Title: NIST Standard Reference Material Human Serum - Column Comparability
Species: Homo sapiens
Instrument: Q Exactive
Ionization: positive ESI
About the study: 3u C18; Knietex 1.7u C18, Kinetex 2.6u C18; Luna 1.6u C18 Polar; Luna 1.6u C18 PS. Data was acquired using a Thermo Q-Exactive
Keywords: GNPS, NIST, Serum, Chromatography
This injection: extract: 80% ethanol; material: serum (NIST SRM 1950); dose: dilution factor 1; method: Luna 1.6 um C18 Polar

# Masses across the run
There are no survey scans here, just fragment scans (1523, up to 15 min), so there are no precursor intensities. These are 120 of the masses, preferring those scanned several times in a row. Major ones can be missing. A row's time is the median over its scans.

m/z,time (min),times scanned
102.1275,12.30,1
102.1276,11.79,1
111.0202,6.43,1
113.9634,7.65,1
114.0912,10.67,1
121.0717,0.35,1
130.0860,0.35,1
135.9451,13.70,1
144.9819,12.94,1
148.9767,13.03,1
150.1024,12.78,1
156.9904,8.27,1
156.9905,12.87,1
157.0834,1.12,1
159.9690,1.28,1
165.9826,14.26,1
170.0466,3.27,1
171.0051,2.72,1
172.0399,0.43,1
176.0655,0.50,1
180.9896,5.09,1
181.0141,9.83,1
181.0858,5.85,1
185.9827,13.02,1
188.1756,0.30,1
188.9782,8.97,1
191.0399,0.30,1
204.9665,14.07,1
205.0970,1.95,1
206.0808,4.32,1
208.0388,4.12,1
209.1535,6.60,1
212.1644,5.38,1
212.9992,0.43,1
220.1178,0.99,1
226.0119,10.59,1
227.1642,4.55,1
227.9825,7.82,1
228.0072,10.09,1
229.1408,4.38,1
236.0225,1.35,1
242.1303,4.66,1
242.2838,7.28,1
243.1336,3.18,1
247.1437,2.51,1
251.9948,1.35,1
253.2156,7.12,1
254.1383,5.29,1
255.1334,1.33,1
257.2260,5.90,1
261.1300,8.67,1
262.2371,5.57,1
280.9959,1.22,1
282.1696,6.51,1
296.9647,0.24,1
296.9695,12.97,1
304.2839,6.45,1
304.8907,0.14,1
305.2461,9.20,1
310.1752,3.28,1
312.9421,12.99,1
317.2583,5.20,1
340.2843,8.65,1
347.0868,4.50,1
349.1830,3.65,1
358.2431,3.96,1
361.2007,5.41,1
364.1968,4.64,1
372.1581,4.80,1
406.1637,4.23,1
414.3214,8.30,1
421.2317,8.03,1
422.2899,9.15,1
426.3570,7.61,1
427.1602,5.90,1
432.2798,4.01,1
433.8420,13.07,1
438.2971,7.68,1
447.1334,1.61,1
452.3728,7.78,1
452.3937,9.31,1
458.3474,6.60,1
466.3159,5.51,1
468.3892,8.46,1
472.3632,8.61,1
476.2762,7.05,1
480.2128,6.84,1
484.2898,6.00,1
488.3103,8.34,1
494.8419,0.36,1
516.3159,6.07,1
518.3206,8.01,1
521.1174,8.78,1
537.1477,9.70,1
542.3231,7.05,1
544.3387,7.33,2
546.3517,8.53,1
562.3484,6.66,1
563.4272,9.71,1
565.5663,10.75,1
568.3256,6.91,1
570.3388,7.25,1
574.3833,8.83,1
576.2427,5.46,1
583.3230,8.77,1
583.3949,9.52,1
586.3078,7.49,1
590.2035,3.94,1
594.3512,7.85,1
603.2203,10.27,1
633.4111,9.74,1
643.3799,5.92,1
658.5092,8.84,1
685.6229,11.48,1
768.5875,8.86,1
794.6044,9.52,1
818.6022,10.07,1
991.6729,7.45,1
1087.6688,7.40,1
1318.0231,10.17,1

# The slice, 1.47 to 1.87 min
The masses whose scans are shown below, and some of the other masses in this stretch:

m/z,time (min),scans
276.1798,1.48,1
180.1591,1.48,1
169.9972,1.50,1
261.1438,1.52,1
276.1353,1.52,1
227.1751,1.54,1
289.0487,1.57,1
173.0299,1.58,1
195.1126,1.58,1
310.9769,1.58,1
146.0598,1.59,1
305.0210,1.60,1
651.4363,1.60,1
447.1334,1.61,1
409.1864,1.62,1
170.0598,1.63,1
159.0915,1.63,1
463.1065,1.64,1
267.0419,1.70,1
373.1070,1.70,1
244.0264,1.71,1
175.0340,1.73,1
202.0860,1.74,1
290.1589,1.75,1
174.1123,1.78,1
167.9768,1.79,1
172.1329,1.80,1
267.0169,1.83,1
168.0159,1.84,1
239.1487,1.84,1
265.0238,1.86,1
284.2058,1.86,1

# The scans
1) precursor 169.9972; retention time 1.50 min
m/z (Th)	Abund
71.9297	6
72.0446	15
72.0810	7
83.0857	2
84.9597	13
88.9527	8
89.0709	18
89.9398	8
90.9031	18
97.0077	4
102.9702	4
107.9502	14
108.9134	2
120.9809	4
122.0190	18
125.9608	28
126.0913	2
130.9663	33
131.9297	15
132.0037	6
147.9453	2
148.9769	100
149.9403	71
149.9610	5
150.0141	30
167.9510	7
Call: Reads as inorganic or metal-containing ion. Estimated probability 0.80.

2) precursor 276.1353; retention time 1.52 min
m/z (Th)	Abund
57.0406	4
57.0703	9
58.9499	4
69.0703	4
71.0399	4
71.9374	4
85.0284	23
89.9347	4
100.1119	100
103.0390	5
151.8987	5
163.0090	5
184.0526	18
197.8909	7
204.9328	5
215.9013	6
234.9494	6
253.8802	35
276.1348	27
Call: Small ions: 103.0390 C4H7O3+, 100.1119 C6H14N+, 85.0284 C4H5O2+, 57.0703 C4H9+. Formula: undetermined. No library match.

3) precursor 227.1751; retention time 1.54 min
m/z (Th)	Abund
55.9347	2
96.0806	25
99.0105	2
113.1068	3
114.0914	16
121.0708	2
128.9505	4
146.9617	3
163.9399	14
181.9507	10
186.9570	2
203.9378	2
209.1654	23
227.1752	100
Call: Ion formula probably C12H23N2O2+. Estimated probability 0.69.
Peak assignments: m/z 96.0806 C6H10N+; m/z 113.1068 C6H13N2+; m/z 114.0914 C6H12NO+; m/z 209.1654 C12H21N2O+; m/z 227.1752 C12H23N2O2+ precursor

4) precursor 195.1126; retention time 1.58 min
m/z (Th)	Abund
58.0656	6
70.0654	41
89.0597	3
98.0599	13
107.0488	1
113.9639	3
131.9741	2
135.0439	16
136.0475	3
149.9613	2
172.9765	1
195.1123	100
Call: [M+H]+ of C10H14N2O2; a weak lead is O=C1C2CCCN2C(=O)C2CCCN12 or something close to it. Estimated probability 0.63.
Peak assignments: m/z 58.0656 C3H8N+; m/z 70.0654 C4H8N+; m/z 98.0599 C5H8NO+; m/z 135.0439 C8H7O2+; m/z 195.1123 C10H15N2O2+ precursor

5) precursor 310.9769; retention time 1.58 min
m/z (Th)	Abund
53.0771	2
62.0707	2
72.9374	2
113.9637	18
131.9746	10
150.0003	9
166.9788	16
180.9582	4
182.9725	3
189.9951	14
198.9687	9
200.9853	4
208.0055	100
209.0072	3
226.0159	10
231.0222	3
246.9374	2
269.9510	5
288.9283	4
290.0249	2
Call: Probably not a sample metabolite as such: iron adduct ion, FeC10H11N2O4S+. Estimated probability 0.69.

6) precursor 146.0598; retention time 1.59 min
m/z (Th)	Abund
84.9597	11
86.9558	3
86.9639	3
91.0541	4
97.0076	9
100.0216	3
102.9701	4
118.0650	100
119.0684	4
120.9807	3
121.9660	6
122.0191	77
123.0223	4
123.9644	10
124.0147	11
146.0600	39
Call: Ion formula C9H8NO+; adduct and structure open. Estimated probability 0.98. Likely class: Indoles and derivatives. A better scan would help confirm this.
Peak assignments: m/z 91.0541 C7H7+; m/z 118.0650 C8H8N+; m/z 146.0600 C9H8NO+ precursor

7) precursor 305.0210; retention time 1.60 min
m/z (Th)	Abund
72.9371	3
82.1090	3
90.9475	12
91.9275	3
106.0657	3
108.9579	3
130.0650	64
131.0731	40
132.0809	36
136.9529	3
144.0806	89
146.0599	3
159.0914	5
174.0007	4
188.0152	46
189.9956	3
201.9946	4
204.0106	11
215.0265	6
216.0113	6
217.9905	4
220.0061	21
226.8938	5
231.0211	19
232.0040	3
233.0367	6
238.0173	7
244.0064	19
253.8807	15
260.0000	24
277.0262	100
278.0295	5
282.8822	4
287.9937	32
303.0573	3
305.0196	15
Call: Probably not a sample metabolite as such: iron adduct ion, FeC12H13N2O4+. Estimated probability 0.71.

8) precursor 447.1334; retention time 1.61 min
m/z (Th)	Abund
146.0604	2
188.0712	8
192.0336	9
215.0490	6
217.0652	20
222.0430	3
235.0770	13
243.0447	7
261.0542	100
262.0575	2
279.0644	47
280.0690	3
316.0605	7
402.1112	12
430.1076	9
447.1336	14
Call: Losses from the precursor: CH3NO to 402.1112. Tentative formulas, best first: C20H23N4O6S+, score 0.31. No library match.

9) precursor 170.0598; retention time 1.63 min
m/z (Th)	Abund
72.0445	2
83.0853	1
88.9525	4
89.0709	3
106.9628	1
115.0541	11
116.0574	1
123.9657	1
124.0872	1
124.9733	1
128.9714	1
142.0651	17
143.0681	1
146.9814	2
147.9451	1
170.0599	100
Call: [M+H-H2O]+ of C11H9NO2; a weak lead is Indoleacrylic acid, O=C(O)C=Cc1c[nH]c2ccccc12 or something close to it. Estimated probability 0.51.
Peak assignments: m/z 115.0541 C9H7+; m/z 142.0651 C10H8N+; m/z 170.0599 C11H8NO+ precursor
Ranked candidates for C11H9NO2 [M+H-H2O]+: Indoleacrylic acid, O=C(O)C=Cc1c[nH]c2ccccc12, p=0.26; 3-amino-2-naphthoic acid, Nc1cc2ccccc2cc1C(=O)O, p=0.09; other, p=0.65

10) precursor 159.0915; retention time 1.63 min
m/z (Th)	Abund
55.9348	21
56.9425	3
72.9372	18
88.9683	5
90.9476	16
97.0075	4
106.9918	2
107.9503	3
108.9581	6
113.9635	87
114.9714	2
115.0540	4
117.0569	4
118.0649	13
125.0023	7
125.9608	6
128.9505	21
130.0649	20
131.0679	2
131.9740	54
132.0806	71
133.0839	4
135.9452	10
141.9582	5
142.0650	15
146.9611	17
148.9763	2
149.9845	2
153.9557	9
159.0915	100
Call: Ion formula probably C10H11N2+. A better scan would help confirm this. Some main peaks are unassigned, so the spectrum may be mixed.

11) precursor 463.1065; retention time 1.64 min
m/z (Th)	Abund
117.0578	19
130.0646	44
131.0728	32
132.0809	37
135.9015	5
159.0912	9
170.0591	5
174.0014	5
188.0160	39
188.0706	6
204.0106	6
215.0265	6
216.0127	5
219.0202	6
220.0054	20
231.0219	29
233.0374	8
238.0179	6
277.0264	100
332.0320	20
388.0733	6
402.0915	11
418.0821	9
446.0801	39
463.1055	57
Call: Losses from the precursor: NH3 to 446.0801. Small ions: 159.0912 C10H11N2+, 132.0809 C9H10N+, 130.0646 C9H8N+. Formula: undetermined. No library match.

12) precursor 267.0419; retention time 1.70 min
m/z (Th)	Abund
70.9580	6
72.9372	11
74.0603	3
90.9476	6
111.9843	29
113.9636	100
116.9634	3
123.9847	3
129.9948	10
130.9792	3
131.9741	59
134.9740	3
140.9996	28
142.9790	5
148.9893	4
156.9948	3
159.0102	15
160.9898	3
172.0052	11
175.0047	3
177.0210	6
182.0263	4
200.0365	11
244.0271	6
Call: Probably not a sample metabolite as such: iron adduct ion, FeC10H15N2O3+. Estimated probability 0.91.

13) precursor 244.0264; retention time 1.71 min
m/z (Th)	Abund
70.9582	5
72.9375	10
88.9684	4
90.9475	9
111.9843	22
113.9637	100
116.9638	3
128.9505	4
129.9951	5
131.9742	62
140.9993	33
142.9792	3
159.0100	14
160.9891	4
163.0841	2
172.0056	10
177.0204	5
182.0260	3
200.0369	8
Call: Reads as inorganic or metal-containing ion. Estimated probability 0.80.

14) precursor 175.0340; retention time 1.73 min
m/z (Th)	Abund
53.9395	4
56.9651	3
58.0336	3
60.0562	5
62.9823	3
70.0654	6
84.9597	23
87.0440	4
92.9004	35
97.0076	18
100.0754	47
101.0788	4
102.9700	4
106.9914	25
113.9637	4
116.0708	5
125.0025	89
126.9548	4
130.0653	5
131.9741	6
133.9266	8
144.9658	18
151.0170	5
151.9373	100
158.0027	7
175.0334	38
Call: Formula: undetermined. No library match.

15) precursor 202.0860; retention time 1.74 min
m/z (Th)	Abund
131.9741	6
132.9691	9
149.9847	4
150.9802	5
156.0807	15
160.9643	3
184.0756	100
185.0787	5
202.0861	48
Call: Losses from the precursor: H2O to 184.0756, CH2O2 to 156.0807. Tentative formulas, best first: C12H12NO2+, score 0.92. If right, neutral C12H11NO2, [M+H]+. If C12H12NO2+: assigned ions: 184.0756 C12H10NO+, 156.0807 C11H10N+. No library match.

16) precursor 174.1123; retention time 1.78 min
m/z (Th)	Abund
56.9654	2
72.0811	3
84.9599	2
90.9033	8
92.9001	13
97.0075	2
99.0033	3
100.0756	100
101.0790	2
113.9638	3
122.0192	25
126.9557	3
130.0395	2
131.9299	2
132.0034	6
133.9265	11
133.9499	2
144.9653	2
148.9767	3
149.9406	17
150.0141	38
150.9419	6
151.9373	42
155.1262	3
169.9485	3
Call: Likely formula C8H15NO3 ([M+H]+, ion C8H16NO3+). Some main peaks are unassigned, so the spectrum may be mixed.

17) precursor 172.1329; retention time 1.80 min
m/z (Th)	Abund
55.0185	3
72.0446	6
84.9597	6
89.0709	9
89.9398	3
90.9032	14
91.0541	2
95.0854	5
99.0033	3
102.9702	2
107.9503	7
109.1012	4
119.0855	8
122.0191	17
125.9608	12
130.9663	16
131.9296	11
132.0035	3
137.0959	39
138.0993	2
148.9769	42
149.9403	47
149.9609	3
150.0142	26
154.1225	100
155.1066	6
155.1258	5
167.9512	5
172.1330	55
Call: Ion formula C9H18NO2+; adduct and structure open. A better scan would help confirm this.

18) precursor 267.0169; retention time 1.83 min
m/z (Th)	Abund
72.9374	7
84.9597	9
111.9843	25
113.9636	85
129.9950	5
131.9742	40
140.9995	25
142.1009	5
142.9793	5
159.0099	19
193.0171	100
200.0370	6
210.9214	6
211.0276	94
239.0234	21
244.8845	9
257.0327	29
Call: Losses from the precursor: CO to 239.0234, C2H2O3 to 193.0171. Formula: undetermined. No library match.

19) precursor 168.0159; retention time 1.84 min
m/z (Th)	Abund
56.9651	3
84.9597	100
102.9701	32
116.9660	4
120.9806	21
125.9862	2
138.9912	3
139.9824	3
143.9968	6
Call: Reads as inorganic or metal-containing ion. Estimated probability 0.80.

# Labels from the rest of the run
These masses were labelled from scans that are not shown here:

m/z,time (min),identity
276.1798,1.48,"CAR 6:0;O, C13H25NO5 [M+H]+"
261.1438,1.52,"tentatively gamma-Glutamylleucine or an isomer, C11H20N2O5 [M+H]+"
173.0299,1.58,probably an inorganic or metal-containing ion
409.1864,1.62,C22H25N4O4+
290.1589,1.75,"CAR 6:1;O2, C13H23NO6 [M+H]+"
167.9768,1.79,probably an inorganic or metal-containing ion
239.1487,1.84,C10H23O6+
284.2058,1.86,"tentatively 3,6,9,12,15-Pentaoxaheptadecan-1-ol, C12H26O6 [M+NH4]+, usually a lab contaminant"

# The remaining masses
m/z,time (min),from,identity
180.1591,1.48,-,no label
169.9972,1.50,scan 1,probably an inorganic or metal-containing ion
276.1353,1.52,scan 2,no label
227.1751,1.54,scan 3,tentatively C12H23N2O2+
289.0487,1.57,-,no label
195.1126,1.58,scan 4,"tentatively O=C1C2CCCN2C(=O)C2CCCN12 or an isomer, C10H14N2O2 [M+H]+"
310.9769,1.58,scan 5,probably an iron adduct ion
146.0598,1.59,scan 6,probably C9H8NO+
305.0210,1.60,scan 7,probably an iron adduct ion
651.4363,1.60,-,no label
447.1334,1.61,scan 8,no label
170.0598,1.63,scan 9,"tentatively Indoleacrylic acid or an isomer, C11H9NO2 [M+H-H2O]+"
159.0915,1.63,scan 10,tentatively C10H11N2+ (the spectrum may be mixed)
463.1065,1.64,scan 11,no label
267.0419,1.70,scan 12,probably an iron adduct ion
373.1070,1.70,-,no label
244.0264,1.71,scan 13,probably an inorganic or metal-containing ion
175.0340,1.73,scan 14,no label
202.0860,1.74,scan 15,no label
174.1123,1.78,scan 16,probably C8H15NO3 [M+H]+ (the spectrum may be mixed)
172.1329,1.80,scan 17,probably C9H18NO2+
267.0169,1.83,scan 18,no label
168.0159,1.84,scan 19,probably an inorganic or metal-containing ion
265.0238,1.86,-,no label